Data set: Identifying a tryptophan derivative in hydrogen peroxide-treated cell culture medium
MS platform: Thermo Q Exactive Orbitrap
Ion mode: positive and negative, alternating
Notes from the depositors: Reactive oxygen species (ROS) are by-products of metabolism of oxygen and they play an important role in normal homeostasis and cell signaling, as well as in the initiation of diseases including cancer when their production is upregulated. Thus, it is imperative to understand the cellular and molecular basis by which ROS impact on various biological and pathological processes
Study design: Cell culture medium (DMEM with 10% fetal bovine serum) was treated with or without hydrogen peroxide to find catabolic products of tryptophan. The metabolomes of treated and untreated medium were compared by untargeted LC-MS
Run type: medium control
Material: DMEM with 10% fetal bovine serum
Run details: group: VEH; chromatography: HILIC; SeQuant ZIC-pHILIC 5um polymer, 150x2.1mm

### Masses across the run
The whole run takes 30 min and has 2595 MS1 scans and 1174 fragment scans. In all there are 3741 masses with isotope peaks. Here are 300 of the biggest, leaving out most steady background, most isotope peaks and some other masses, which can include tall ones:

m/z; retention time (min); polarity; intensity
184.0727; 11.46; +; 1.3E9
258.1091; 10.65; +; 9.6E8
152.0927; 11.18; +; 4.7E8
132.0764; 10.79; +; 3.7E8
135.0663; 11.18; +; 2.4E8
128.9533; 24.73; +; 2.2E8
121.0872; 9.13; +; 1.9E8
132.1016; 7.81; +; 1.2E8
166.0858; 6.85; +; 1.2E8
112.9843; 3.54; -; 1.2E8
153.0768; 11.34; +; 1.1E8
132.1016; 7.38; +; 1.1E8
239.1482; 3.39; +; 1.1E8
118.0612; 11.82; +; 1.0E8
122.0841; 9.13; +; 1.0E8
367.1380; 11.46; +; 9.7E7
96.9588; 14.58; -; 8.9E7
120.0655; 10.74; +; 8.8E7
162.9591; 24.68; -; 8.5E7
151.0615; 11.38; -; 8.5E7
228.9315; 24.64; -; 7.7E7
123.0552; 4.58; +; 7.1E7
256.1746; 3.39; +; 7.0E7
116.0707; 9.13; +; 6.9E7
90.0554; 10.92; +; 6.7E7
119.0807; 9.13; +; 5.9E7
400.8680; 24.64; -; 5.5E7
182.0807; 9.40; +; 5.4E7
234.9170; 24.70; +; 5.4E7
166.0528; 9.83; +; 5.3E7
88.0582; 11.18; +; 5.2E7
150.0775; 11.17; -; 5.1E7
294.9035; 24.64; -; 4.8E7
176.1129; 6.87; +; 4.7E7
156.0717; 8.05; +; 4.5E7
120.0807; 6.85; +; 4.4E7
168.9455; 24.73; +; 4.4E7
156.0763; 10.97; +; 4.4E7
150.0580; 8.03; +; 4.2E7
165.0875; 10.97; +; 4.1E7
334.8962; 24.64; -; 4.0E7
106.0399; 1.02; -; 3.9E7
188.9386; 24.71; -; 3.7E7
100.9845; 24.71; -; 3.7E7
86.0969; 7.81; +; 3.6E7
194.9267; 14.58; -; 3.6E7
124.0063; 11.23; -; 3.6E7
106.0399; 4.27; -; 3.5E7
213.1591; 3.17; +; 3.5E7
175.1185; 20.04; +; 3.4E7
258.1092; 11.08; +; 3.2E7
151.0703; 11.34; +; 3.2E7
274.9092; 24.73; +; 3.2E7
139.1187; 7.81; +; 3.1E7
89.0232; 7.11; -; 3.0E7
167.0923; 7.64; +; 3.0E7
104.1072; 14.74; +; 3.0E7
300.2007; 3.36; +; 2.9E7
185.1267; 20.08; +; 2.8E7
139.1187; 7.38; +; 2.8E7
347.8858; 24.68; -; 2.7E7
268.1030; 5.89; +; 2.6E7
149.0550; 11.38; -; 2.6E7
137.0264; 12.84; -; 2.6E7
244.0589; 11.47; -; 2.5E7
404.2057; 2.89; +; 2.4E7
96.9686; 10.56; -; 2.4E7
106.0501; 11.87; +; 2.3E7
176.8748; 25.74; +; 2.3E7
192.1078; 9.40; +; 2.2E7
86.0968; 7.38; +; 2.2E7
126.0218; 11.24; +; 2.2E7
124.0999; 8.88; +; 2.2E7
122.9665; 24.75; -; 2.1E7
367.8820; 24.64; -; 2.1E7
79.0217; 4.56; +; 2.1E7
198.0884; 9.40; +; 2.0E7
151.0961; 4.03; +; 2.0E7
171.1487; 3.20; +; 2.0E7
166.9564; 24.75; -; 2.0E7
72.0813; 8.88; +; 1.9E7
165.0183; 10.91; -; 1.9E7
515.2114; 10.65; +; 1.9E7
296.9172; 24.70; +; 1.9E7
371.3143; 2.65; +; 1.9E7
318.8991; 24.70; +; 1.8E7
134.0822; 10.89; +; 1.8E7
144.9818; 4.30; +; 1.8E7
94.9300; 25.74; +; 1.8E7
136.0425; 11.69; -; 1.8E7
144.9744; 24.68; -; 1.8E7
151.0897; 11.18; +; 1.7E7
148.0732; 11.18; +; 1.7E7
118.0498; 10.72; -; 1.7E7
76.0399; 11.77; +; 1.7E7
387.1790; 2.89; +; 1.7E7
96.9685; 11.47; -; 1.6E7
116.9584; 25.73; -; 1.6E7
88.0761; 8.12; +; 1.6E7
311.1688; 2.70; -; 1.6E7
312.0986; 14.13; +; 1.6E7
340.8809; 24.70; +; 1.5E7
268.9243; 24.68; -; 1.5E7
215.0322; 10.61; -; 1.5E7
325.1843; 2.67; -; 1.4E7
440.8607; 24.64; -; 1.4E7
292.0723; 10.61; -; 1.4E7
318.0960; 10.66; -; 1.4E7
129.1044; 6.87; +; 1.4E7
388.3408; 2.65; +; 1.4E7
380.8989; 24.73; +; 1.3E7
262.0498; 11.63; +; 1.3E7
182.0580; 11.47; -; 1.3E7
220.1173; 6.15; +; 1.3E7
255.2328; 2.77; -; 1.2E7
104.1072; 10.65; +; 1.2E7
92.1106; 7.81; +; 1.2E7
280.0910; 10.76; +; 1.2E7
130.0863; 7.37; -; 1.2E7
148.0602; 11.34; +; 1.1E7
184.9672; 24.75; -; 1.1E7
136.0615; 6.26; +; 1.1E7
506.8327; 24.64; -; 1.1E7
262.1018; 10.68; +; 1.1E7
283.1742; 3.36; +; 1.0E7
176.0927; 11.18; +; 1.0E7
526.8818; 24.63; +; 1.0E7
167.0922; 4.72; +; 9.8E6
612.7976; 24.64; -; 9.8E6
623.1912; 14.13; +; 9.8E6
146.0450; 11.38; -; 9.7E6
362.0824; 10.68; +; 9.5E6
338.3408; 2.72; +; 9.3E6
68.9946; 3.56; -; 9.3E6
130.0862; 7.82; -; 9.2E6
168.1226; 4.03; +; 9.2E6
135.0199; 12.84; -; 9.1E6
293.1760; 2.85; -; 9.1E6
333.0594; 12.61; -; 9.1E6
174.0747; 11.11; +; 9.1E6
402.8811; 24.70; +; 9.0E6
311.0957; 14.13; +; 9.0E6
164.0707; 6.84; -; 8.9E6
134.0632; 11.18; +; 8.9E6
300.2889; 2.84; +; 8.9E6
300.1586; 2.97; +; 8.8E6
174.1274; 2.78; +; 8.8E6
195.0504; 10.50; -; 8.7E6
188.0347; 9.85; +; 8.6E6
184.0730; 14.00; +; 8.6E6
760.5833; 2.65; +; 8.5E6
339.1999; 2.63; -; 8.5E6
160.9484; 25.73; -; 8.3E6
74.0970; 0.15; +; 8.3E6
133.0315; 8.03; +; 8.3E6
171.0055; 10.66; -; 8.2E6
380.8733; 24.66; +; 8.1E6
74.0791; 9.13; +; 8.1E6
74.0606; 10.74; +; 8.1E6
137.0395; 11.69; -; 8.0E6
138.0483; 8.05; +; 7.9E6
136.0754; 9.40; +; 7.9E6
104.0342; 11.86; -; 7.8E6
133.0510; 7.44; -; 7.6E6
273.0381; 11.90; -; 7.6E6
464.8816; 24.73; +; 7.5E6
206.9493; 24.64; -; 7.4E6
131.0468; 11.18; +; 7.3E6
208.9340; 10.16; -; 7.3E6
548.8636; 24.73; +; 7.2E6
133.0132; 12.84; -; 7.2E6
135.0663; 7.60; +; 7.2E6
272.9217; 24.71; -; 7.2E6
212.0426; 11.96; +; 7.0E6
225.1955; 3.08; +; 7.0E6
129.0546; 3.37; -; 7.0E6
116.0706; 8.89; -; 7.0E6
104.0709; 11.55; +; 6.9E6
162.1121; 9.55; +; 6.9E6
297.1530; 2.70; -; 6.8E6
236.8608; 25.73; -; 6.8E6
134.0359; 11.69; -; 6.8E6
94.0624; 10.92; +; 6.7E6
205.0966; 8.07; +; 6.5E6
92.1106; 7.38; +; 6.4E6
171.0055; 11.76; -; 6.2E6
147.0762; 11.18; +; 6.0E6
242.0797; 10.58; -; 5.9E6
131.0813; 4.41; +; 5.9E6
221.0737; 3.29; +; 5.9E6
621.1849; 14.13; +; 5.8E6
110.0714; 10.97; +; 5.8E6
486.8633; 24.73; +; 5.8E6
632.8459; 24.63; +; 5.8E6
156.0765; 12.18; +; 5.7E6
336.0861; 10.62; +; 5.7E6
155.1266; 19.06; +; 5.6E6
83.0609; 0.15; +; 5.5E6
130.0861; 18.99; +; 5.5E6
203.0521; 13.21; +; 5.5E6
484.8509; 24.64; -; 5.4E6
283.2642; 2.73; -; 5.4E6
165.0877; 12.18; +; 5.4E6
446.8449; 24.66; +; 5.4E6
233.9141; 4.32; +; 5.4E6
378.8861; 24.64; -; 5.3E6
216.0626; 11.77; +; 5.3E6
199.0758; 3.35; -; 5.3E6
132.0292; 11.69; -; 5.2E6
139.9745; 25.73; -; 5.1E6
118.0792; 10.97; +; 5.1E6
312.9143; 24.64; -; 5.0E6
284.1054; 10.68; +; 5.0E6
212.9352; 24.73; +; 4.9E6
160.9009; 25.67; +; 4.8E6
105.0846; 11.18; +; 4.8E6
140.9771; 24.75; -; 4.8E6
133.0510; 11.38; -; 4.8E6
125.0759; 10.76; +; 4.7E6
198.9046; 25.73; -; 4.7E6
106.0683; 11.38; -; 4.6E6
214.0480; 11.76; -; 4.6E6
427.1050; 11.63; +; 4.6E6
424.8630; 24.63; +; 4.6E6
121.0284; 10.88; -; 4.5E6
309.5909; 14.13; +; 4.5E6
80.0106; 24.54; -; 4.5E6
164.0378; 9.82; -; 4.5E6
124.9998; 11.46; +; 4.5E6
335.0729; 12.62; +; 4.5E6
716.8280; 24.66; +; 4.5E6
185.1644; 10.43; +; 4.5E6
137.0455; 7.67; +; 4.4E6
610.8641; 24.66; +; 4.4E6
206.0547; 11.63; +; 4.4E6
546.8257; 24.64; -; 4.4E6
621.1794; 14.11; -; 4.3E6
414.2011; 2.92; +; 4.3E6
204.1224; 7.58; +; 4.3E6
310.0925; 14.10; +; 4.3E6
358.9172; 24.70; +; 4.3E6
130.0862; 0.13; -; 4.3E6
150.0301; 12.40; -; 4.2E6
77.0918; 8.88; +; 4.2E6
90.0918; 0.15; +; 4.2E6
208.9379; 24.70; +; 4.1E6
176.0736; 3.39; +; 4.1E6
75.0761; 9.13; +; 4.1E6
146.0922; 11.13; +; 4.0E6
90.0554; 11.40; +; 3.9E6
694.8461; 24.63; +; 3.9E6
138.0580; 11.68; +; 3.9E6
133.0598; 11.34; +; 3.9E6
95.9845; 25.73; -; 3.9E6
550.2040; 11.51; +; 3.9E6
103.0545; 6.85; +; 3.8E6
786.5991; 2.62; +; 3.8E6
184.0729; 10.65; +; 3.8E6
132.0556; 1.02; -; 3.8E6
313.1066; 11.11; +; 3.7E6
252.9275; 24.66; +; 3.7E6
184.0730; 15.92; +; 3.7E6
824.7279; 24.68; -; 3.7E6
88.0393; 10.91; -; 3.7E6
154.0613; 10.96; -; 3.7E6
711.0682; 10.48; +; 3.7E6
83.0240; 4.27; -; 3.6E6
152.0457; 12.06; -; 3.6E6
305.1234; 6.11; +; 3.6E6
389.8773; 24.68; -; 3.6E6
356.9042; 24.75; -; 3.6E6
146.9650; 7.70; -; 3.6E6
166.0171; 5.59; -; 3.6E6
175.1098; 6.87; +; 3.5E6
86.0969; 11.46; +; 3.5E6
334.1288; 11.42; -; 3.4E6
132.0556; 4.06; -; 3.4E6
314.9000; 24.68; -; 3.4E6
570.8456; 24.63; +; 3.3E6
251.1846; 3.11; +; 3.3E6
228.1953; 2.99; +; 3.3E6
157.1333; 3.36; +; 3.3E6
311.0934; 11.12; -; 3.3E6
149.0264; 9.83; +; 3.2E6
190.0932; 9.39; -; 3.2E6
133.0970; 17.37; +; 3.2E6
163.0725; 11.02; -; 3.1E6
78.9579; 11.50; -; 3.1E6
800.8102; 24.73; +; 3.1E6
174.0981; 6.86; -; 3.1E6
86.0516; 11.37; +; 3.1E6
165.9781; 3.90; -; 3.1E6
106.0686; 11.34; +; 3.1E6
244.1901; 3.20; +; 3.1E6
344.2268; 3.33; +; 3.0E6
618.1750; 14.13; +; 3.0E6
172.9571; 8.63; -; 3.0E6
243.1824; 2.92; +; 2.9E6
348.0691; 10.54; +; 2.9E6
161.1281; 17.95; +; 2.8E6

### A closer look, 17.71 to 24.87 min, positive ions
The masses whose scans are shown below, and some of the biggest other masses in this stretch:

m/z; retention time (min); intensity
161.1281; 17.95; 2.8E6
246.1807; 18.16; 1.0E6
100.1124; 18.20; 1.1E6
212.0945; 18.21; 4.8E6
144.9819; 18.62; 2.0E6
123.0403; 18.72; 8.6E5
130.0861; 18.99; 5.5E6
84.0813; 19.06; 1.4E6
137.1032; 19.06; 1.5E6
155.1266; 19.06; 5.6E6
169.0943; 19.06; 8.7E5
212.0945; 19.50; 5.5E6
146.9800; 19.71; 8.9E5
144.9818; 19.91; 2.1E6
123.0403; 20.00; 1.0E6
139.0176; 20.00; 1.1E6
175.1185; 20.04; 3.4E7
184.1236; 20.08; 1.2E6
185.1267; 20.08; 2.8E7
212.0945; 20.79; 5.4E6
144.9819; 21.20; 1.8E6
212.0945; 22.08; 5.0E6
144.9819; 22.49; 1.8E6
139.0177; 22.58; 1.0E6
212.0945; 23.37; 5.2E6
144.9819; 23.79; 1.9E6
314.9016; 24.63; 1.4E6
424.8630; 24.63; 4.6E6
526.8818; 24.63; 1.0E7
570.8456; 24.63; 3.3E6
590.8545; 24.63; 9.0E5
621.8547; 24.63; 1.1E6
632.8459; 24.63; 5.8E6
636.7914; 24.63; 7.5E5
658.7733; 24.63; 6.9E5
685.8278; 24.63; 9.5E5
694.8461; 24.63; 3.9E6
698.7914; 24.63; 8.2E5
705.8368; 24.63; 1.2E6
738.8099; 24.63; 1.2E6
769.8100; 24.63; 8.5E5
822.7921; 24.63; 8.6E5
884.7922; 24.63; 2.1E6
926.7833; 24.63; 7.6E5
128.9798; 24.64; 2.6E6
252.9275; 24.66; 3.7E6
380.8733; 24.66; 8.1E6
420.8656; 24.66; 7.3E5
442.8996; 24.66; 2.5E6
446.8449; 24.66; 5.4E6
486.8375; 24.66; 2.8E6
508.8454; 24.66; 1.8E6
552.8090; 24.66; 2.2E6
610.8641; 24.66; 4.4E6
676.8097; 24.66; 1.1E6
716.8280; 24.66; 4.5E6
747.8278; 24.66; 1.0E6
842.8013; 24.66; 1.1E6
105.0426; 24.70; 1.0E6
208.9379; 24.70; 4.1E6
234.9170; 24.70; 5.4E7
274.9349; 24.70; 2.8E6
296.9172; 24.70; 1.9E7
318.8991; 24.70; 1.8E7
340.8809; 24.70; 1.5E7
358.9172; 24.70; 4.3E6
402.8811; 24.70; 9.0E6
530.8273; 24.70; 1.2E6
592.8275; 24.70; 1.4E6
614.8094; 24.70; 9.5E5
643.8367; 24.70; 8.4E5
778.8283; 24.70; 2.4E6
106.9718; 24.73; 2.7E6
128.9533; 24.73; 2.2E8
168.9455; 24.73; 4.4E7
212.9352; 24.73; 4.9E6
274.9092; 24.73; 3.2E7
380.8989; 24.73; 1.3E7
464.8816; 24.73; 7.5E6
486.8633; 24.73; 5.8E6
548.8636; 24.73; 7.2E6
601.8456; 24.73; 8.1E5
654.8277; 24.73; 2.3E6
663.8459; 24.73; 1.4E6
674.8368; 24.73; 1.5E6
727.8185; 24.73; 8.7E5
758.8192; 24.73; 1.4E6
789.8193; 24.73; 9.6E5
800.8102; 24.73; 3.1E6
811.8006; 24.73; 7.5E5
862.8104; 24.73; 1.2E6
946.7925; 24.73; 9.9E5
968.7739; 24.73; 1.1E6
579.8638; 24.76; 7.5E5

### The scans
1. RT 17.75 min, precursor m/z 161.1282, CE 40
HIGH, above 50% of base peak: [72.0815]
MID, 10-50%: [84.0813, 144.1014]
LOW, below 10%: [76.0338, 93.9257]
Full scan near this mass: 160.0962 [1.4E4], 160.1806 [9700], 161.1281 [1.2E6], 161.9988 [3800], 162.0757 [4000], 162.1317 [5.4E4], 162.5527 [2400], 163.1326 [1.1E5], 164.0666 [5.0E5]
Ion formula C7H17N2O2+; adduct and structure open. Likely class: Carboxylic acids and derivatives.
Peak assignments: 72.0815 C4H10N+ loss of C3H7NO2 | 84.0813 C5H10N+ loss of C2H7NO2

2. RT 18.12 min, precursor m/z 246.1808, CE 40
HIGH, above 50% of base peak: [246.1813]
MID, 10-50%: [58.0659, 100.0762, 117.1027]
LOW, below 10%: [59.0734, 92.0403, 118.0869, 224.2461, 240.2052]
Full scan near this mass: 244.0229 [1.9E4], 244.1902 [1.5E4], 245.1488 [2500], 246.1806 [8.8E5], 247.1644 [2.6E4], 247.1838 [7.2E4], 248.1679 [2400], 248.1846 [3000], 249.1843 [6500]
Ion formula C11H24N3O3+; adduct and structure open. Likely class: Carboxylic acids and derivatives.
Candidates for C11H24N3O3 [M]+, with the chance of each: 0.22 C[N+](C)(C)CC(=O)NCCCCC(N)C(=O)O | 0.12 C[N+](C)(C)CC(=O)NC(CCCCN)C(=O)O (in silico) | 0.66 not listed
Peak assignments: 58.0659 C3H8N+ | 100.0762 C5H10NO+ | 117.1027 C5H13N2O+ | 118.0869 C5H12NO2+ | 246.1813 C11H24N3O3+ precursor

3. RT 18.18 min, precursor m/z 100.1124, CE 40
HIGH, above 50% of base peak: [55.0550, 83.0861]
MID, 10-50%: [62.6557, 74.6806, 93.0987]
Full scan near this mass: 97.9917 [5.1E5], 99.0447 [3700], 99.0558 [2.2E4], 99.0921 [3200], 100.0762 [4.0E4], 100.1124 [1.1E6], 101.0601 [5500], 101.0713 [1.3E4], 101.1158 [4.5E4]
Ion formula C6H14N+; adduct and structure open.
Peak assignments: 55.0550 C4H7+ loss of C2H7N | 83.0861 C6H11+ loss of NH3

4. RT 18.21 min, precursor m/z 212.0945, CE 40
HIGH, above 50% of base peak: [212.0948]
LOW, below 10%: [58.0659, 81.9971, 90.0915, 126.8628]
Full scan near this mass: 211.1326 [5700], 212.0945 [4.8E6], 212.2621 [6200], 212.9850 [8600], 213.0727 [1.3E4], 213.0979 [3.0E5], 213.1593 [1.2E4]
Ion formula C7H18NO4S+; adduct and structure open. Likely class: Organic sulfonic acids and derivatives. This scan alone may not settle the call.
Candidates for C7H17NO4S [M+H]+, with the chance of each: 0.37 C[N+](C)(CCO)CCCS(=O)(=O)[O-] | 0.03 CCN(CCO)CCCS(=O)(=O)O (in silico) | 0.60 not listed
Peak assignments: 58.0659 C3H8N+ | 90.0915 C4H12NO+ | 212.0948 C7H18NO4S+ precursor

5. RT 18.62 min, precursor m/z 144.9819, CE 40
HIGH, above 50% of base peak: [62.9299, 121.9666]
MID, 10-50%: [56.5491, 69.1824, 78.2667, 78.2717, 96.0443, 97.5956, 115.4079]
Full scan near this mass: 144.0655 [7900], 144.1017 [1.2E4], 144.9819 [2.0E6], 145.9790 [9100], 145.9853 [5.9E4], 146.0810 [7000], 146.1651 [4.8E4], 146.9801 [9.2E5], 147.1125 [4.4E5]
Reads as inorganic or metal-containing ion. This scan alone may not settle the call.

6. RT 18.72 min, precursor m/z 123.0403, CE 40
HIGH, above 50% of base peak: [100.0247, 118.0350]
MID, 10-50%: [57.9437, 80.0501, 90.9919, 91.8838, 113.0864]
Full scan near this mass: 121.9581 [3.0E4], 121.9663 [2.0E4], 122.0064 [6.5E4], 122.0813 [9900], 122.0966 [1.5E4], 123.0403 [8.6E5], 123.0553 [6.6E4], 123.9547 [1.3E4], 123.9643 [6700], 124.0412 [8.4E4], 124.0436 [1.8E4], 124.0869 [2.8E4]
Reads as magnesium adduct ion (MgC4H7N2O+).

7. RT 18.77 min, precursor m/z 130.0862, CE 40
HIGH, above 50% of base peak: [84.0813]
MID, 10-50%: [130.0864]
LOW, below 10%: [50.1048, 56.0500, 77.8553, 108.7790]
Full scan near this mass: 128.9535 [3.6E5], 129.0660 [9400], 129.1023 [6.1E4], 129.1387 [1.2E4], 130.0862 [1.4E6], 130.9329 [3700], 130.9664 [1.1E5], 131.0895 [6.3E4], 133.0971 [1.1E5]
Tentatively Pipecolic acid, O=C(O)C1CCCCN1 (C6H11NO2, [M+H]+). Likely class: Carboxylic acids and derivatives.
Candidates for C6H11NO2 [M+H]+, with the chance of each: 0.67 Pipecolic acid, O=C(O)C1CCCCN1 | 0.33 not listed
Peak assignments: 84.0813 C5H10N+ loss of CH2O2 | 130.0864 C6H12NO2+ precursor

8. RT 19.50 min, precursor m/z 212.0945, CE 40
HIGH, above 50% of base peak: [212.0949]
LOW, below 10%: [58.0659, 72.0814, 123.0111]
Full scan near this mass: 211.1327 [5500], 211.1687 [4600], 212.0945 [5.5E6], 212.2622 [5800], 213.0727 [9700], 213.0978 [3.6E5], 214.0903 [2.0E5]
Ion C7H18NO4S+, likely [M+H]+ of C7H17NO4S; structure open. Likely class: Organic sulfonic acids and derivatives.
Peak assignments: 58.0659 C3H8N+ | 72.0814 C4H10N+ | 123.0111 C3H7O3S+ loss of C4H11NO | 212.0949 C7H18NO4S+ precursor

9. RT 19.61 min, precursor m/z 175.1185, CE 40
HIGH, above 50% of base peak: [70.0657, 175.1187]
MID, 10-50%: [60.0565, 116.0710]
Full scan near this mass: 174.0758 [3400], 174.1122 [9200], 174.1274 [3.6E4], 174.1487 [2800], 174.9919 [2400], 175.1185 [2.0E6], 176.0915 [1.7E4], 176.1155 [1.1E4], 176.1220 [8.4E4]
Tentatively Arginine, NC(N)=NCCCC(N)C(=O)O (C6H14N4O2, [M+H]+). Likely class: Carboxylic acids and derivatives.
Candidates for C6H14N4O2 [M+H]+, with the chance of each: 0.60 Arginine, NC(N)=NCCCC(N)C(=O)O | 0.40 not listed
Peak assignments: 70.0657 C4H8N+ | 116.0710 C5H10NO2+ loss of CH5N3 | 175.1187 C6H15N4O2+ precursor

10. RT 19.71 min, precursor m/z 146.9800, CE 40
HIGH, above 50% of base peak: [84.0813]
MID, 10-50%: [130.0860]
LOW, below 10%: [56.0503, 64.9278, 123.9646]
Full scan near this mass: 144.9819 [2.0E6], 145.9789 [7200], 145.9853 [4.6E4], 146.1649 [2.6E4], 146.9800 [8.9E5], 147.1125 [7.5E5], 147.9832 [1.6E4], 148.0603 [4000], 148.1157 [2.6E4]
No confident match or formula.

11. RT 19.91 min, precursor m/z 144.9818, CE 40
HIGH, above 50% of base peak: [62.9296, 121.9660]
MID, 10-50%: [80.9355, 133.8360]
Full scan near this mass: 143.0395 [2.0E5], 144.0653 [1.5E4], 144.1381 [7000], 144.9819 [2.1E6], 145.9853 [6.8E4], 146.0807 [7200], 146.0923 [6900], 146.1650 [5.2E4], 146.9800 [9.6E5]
Reads as inorganic or metal-containing ion.

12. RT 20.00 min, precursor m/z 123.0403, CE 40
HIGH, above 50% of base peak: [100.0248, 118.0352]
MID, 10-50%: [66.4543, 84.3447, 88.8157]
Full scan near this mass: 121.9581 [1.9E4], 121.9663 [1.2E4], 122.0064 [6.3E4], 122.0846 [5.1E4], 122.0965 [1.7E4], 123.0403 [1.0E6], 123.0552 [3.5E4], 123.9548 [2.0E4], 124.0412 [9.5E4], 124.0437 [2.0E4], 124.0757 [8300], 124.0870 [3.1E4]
Reads as magnesium adduct ion (MgC4H7N2O+). This scan alone may not settle the call.

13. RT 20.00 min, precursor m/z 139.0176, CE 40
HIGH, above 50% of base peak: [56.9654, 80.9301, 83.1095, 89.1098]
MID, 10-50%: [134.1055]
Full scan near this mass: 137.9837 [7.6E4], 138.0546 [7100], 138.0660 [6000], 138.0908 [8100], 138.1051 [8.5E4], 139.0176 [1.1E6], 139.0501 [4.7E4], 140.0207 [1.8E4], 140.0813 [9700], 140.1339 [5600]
Reads as calcium adduct ion (CaC4H7N2O+). This scan alone may not settle the call.

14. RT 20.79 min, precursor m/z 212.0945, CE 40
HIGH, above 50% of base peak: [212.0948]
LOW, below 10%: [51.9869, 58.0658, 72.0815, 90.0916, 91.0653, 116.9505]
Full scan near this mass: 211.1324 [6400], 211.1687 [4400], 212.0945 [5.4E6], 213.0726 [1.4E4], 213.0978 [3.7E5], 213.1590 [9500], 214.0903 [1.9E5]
Tentatively C[N+](C)(CCO)CCCS(=O)(=O)[O-] (C7H17NO4S, [M+H]+).
Candidates for C7H17NO4S [M+H]+, with the chance of each: 0.59 C[N+](C)(CCO)CCCS(=O)(=O)[O-] | 0.41 not listed
Peak assignments: 58.0658 C3H8N+ | 72.0815 C4H10N+ | 90.0916 C4H12NO+ | 212.0948 C7H18NO4S+ precursor

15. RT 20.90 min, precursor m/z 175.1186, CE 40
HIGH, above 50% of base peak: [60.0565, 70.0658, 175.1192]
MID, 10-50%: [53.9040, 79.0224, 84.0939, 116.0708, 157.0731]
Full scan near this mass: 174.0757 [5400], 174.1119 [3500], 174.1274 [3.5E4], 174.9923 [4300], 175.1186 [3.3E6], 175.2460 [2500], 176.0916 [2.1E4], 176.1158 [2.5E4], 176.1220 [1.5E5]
Tentatively Arginine, NC(N)=NCCCC(N)C(=O)O or a related isomer (C6H14N4O2, [M+H]+). Likely class: Carboxylic acids and derivatives.
Candidates for C6H14N4O2 [M+H]+, with the chance of each: 0.43 Arginine, NC(N)=NCCCC(N)C(=O)O | 0.57 not listed
Peak assignments: 70.0658 C4H8N+ | 116.0708 C5H10NO2+ loss of CH5N3 | 175.1192 C6H15N4O2+ precursor

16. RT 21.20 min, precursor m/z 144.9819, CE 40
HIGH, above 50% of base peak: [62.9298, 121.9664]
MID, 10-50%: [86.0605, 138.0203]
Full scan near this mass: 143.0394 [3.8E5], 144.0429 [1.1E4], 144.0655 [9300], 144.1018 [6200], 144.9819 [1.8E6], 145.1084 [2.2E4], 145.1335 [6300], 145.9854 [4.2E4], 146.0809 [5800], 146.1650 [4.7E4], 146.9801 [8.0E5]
Reads as inorganic or metal-containing ion.

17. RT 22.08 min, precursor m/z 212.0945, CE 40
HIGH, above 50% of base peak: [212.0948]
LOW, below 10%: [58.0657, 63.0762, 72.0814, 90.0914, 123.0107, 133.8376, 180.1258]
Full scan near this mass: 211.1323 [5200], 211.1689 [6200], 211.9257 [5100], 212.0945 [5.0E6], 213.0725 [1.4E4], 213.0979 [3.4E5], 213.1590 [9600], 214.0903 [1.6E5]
Tentatively C[N+](C)(CCO)CCCS(=O)(=O)[O-] or a related isomer (C7H17NO4S, [M+H]+). Likely class: Organic sulfonic acids and derivatives.
Candidates for C7H17NO4S [M+H]+, with the chance of each: 0.39 C[N+](C)(CCO)CCCS(=O)(=O)[O-] | 0.61 not listed
Peak assignments: 58.0657 C3H8N+ | 72.0814 C4H10N+ | 90.0914 C4H12NO+ | 123.0107 C3H7O3S+ loss of C4H11NO | 212.0948 C7H18NO4S+ precursor

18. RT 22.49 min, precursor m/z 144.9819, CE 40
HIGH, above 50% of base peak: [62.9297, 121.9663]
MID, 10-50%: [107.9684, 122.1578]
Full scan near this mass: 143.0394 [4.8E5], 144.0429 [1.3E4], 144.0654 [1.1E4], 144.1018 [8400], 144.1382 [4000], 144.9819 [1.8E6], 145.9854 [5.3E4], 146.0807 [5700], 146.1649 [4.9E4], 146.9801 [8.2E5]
Reads as inorganic or metal-containing ion.

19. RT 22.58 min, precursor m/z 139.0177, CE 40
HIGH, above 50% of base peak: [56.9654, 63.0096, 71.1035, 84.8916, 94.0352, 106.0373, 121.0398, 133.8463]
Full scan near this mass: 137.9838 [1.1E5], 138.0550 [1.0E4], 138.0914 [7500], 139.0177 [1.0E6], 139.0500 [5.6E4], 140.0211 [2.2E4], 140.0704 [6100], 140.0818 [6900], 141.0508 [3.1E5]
Reads as calcium adduct ion (CaC4H7N2O+). This scan alone may not settle the call.

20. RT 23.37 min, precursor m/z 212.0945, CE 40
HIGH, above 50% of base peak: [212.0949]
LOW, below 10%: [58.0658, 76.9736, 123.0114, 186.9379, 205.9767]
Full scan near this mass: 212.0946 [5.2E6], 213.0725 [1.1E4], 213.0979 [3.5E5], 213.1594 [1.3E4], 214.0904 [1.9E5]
Tentative composition C7H18NO4S+.
Candidates for C7H17NO4S [M+H]+, with the chance of each: 0.12 2-hydroxyethyl 3-(dimethylamino)propane-1-sulfonate, CN(C)CCCS(=O)(=O)OCCO | 0.04 C[N+](C)(CCO)CCCS(=O)(=O)[O-] | 0.84 not listed
Peak assignments: 58.0658 C3H8N+ | 123.0114 C3H7O3S+ loss of C4H11NO | 212.0949 C7H18NO4S+ precursor

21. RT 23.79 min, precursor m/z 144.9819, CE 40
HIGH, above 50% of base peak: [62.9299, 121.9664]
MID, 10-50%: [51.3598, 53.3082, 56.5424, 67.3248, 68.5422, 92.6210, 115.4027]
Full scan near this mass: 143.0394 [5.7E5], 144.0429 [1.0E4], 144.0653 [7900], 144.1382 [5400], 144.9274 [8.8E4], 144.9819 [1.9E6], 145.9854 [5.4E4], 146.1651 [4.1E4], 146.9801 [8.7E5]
Reads as inorganic or metal-containing ion.

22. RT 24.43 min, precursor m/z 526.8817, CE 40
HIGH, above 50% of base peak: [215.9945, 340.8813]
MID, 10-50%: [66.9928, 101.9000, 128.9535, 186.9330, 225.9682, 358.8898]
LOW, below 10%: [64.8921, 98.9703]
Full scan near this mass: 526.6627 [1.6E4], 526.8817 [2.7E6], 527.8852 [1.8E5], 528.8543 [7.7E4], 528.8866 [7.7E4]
Reads as inorganic or metal-containing ion.

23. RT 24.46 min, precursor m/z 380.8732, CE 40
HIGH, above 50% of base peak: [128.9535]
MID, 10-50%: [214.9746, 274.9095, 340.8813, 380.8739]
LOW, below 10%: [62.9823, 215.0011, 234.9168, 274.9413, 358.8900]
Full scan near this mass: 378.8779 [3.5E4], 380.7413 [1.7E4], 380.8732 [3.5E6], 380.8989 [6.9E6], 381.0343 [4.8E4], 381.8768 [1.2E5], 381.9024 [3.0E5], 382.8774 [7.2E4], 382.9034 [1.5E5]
Reads as inorganic or metal-containing ion. The spectrum may be mixed.

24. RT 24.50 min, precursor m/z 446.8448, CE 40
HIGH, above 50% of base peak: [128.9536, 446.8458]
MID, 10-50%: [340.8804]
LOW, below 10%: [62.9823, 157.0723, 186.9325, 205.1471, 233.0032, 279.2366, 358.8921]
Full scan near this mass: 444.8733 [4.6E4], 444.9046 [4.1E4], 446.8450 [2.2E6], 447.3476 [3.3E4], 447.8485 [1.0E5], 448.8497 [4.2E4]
Reads as inorganic or metal-containing ion.

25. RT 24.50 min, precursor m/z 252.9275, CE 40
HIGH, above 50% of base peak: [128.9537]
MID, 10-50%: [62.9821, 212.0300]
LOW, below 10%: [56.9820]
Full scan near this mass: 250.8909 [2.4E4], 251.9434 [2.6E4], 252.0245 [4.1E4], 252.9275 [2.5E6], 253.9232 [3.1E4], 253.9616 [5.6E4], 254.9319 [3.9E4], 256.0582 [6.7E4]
Reads as inorganic or metal-containing ion.

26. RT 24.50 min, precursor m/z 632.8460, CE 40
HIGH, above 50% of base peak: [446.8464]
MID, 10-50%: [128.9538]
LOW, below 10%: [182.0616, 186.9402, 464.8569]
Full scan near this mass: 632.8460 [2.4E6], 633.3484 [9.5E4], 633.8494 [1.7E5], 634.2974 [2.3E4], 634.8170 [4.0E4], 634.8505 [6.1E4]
Reads as inorganic or metal-containing ion.

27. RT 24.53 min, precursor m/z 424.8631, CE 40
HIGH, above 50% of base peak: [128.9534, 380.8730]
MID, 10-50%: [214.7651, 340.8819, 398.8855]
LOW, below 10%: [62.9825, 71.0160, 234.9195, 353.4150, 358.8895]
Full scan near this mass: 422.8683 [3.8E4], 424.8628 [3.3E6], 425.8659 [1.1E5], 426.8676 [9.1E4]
Reads as inorganic or metal-containing ion.

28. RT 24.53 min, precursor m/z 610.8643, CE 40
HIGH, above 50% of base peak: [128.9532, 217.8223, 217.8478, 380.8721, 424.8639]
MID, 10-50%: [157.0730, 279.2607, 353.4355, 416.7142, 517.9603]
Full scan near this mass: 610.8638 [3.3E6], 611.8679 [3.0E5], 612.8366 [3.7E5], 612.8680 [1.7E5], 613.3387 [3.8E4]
Reads as inorganic or metal-containing ion.

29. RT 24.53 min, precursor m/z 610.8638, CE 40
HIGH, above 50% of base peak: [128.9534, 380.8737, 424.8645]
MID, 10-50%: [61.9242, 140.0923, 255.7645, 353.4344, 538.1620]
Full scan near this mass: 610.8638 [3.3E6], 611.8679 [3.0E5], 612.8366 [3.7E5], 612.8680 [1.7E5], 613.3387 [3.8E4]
Reads as inorganic or metal-containing ion.

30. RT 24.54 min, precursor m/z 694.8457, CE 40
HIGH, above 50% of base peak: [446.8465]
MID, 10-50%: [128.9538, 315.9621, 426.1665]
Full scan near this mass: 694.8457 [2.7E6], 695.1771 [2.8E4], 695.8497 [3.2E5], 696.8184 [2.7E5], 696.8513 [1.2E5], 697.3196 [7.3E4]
Reads as inorganic or metal-containing ion.

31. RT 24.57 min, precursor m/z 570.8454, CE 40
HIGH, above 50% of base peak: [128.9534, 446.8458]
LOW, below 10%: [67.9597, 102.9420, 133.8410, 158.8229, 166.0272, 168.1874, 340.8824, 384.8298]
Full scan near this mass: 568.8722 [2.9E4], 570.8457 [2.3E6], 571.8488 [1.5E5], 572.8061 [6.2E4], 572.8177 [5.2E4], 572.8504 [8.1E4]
Reads as inorganic or metal-containing ion.

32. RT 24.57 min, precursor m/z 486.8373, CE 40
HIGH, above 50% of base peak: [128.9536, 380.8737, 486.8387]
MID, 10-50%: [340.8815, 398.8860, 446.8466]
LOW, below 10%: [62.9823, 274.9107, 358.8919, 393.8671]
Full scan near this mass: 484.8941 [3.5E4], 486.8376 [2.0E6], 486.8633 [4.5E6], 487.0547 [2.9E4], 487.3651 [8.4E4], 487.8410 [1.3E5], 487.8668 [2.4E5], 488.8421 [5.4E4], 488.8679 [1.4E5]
Reads as inorganic or metal-containing ion. The spectrum may be mixed.

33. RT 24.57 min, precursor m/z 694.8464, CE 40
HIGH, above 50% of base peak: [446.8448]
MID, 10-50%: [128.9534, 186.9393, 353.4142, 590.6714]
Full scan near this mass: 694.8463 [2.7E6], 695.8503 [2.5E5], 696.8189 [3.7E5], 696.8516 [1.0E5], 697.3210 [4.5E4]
Reads as inorganic or metal-containing ion.

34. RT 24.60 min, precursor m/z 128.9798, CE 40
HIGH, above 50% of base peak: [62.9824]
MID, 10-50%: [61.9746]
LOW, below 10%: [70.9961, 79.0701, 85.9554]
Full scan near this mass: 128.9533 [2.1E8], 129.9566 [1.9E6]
Reads as inorganic or metal-containing ion. The spectrum may be mixed.

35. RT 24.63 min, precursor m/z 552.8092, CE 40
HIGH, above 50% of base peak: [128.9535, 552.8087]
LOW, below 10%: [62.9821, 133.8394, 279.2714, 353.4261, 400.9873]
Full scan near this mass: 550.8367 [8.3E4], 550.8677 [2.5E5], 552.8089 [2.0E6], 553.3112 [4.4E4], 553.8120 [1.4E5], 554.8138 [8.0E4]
Reads as inorganic or metal-containing ion.

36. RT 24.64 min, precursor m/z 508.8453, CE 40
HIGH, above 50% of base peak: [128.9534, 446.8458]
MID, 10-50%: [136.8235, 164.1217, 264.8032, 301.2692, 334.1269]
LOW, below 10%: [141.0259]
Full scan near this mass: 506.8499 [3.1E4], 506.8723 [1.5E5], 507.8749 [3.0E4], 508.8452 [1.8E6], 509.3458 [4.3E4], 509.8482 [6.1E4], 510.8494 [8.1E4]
Reads as inorganic or metal-containing ion.

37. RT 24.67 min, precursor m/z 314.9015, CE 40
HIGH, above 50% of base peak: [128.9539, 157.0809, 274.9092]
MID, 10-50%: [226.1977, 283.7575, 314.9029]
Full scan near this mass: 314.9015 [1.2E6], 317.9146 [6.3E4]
Reads as inorganic or metal-containing ion.

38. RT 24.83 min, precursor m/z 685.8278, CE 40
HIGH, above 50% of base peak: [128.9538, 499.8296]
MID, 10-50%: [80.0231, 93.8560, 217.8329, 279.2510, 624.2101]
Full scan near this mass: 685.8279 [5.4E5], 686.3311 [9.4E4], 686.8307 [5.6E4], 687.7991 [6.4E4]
Reads as inorganic or metal-containing ion.

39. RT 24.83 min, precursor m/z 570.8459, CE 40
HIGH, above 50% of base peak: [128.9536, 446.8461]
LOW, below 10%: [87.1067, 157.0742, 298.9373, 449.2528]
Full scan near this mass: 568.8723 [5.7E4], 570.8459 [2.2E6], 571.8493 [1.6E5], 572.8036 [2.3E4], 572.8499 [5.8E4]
Reads as inorganic or metal-containing ion.

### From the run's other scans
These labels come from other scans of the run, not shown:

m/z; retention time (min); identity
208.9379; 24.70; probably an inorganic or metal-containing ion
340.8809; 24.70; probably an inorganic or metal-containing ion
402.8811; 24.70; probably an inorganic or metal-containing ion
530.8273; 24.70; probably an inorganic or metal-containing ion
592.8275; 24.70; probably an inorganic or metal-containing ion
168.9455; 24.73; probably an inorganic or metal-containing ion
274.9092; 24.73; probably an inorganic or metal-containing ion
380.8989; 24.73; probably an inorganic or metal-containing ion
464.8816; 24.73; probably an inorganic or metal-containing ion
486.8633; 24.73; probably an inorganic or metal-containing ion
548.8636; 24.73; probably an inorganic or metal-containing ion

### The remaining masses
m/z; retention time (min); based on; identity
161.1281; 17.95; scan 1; C7H17N2O2+
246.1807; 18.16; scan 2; C11H24N3O3+
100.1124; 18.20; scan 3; C6H14N+
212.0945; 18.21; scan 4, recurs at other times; probably C7H18NO4S+ (perhaps background, or a peak's tail)
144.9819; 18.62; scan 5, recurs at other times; probably an inorganic or metal-containing ion (perhaps background, or a peak's tail)
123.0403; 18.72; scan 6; probably a magnesium adduct ion
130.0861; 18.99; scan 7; tentatively Pipecolic acid, C6H11NO2 [M+H]+
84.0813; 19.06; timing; probably an in-source fragment of the molecule that gives 130.0861 (tentatively Pipecolic acid)
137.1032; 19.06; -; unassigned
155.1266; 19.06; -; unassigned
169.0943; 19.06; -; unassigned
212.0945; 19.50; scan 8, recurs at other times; probably C7H17NO4S [M+H]+ (perhaps background, or a peak's tail)
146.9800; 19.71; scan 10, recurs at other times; unassigned (perhaps background, or a peak's tail)
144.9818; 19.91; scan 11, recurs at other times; probably an inorganic or metal-containing ion (perhaps background, or a peak's tail)
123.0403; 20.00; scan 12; probably a magnesium adduct ion
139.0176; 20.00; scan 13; probably a calcium adduct ion
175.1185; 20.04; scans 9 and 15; tentatively Arginine, C6H14N4O2 [M+H]+
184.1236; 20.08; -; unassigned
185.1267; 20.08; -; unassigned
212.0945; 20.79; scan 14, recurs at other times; tentatively C[N+](C)(CCO)CCCS(=O)(=O)[O-], C7H17NO4S [M+H]+, usually a lab contaminant (perhaps background, or a peak's tail)
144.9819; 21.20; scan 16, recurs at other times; probably an inorganic or metal-containing ion (perhaps background, or a peak's tail)
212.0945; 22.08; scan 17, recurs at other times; tentatively C[N+](C)(CCO)CCCS(=O)(=O)[O-] or an isomer, C7H17NO4S [M+H]+, usually a lab contaminant (perhaps background, or a peak's tail)
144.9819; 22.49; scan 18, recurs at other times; probably an inorganic or metal-containing ion (perhaps background, or a peak's tail)
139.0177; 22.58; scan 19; probably a calcium adduct ion
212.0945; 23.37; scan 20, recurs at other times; tentatively C7H18NO4S+ (perhaps background, or a peak's tail)
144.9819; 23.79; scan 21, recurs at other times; probably an inorganic or metal-containing ion (perhaps background, or a peak's tail)
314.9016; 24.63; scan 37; probably an inorganic or metal-containing ion
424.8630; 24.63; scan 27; probably an inorganic or metal-containing ion
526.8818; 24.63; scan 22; probably an inorganic or metal-containing ion
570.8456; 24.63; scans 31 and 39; probably an inorganic or metal-containing ion
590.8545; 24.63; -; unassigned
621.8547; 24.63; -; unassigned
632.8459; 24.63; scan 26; probably an inorganic or metal-containing ion
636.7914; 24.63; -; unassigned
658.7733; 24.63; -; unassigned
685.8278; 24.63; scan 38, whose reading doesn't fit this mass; unassigned
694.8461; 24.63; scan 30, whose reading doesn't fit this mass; unassigned
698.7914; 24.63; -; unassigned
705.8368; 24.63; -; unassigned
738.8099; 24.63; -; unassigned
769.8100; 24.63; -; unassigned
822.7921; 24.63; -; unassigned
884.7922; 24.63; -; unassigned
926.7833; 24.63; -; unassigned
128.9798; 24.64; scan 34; probably an inorganic or metal-containing ion
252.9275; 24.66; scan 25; probably an inorganic or metal-containing ion
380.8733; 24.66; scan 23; probably an inorganic or metal-containing ion
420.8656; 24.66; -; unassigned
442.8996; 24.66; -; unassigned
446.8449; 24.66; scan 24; probably an inorganic or metal-containing ion
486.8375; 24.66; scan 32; probably an inorganic or metal-containing ion
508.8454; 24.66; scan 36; probably an inorganic or metal-containing ion
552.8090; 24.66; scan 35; probably an inorganic or metal-containing ion
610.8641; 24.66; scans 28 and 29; probably an inorganic or metal-containing ion
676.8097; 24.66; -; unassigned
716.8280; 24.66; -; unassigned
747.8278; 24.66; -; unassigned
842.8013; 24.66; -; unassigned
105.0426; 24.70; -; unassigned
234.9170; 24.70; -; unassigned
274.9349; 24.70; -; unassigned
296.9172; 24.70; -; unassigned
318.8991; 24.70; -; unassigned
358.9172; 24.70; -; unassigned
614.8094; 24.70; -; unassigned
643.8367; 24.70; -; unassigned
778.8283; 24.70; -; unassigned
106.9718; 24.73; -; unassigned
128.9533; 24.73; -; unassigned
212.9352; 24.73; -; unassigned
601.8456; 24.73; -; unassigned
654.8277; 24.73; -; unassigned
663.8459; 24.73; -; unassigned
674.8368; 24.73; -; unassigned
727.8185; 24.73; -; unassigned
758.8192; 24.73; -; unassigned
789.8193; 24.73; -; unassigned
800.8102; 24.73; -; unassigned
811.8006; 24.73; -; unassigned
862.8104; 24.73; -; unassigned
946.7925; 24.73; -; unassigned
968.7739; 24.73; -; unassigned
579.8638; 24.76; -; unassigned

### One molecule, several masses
- At 18.99 min, 2 masses probably come from one molecule, tentatively Pipecolic acid (C6H11NO2): 130.0861 [M+H]+ and 84.0813 fragment.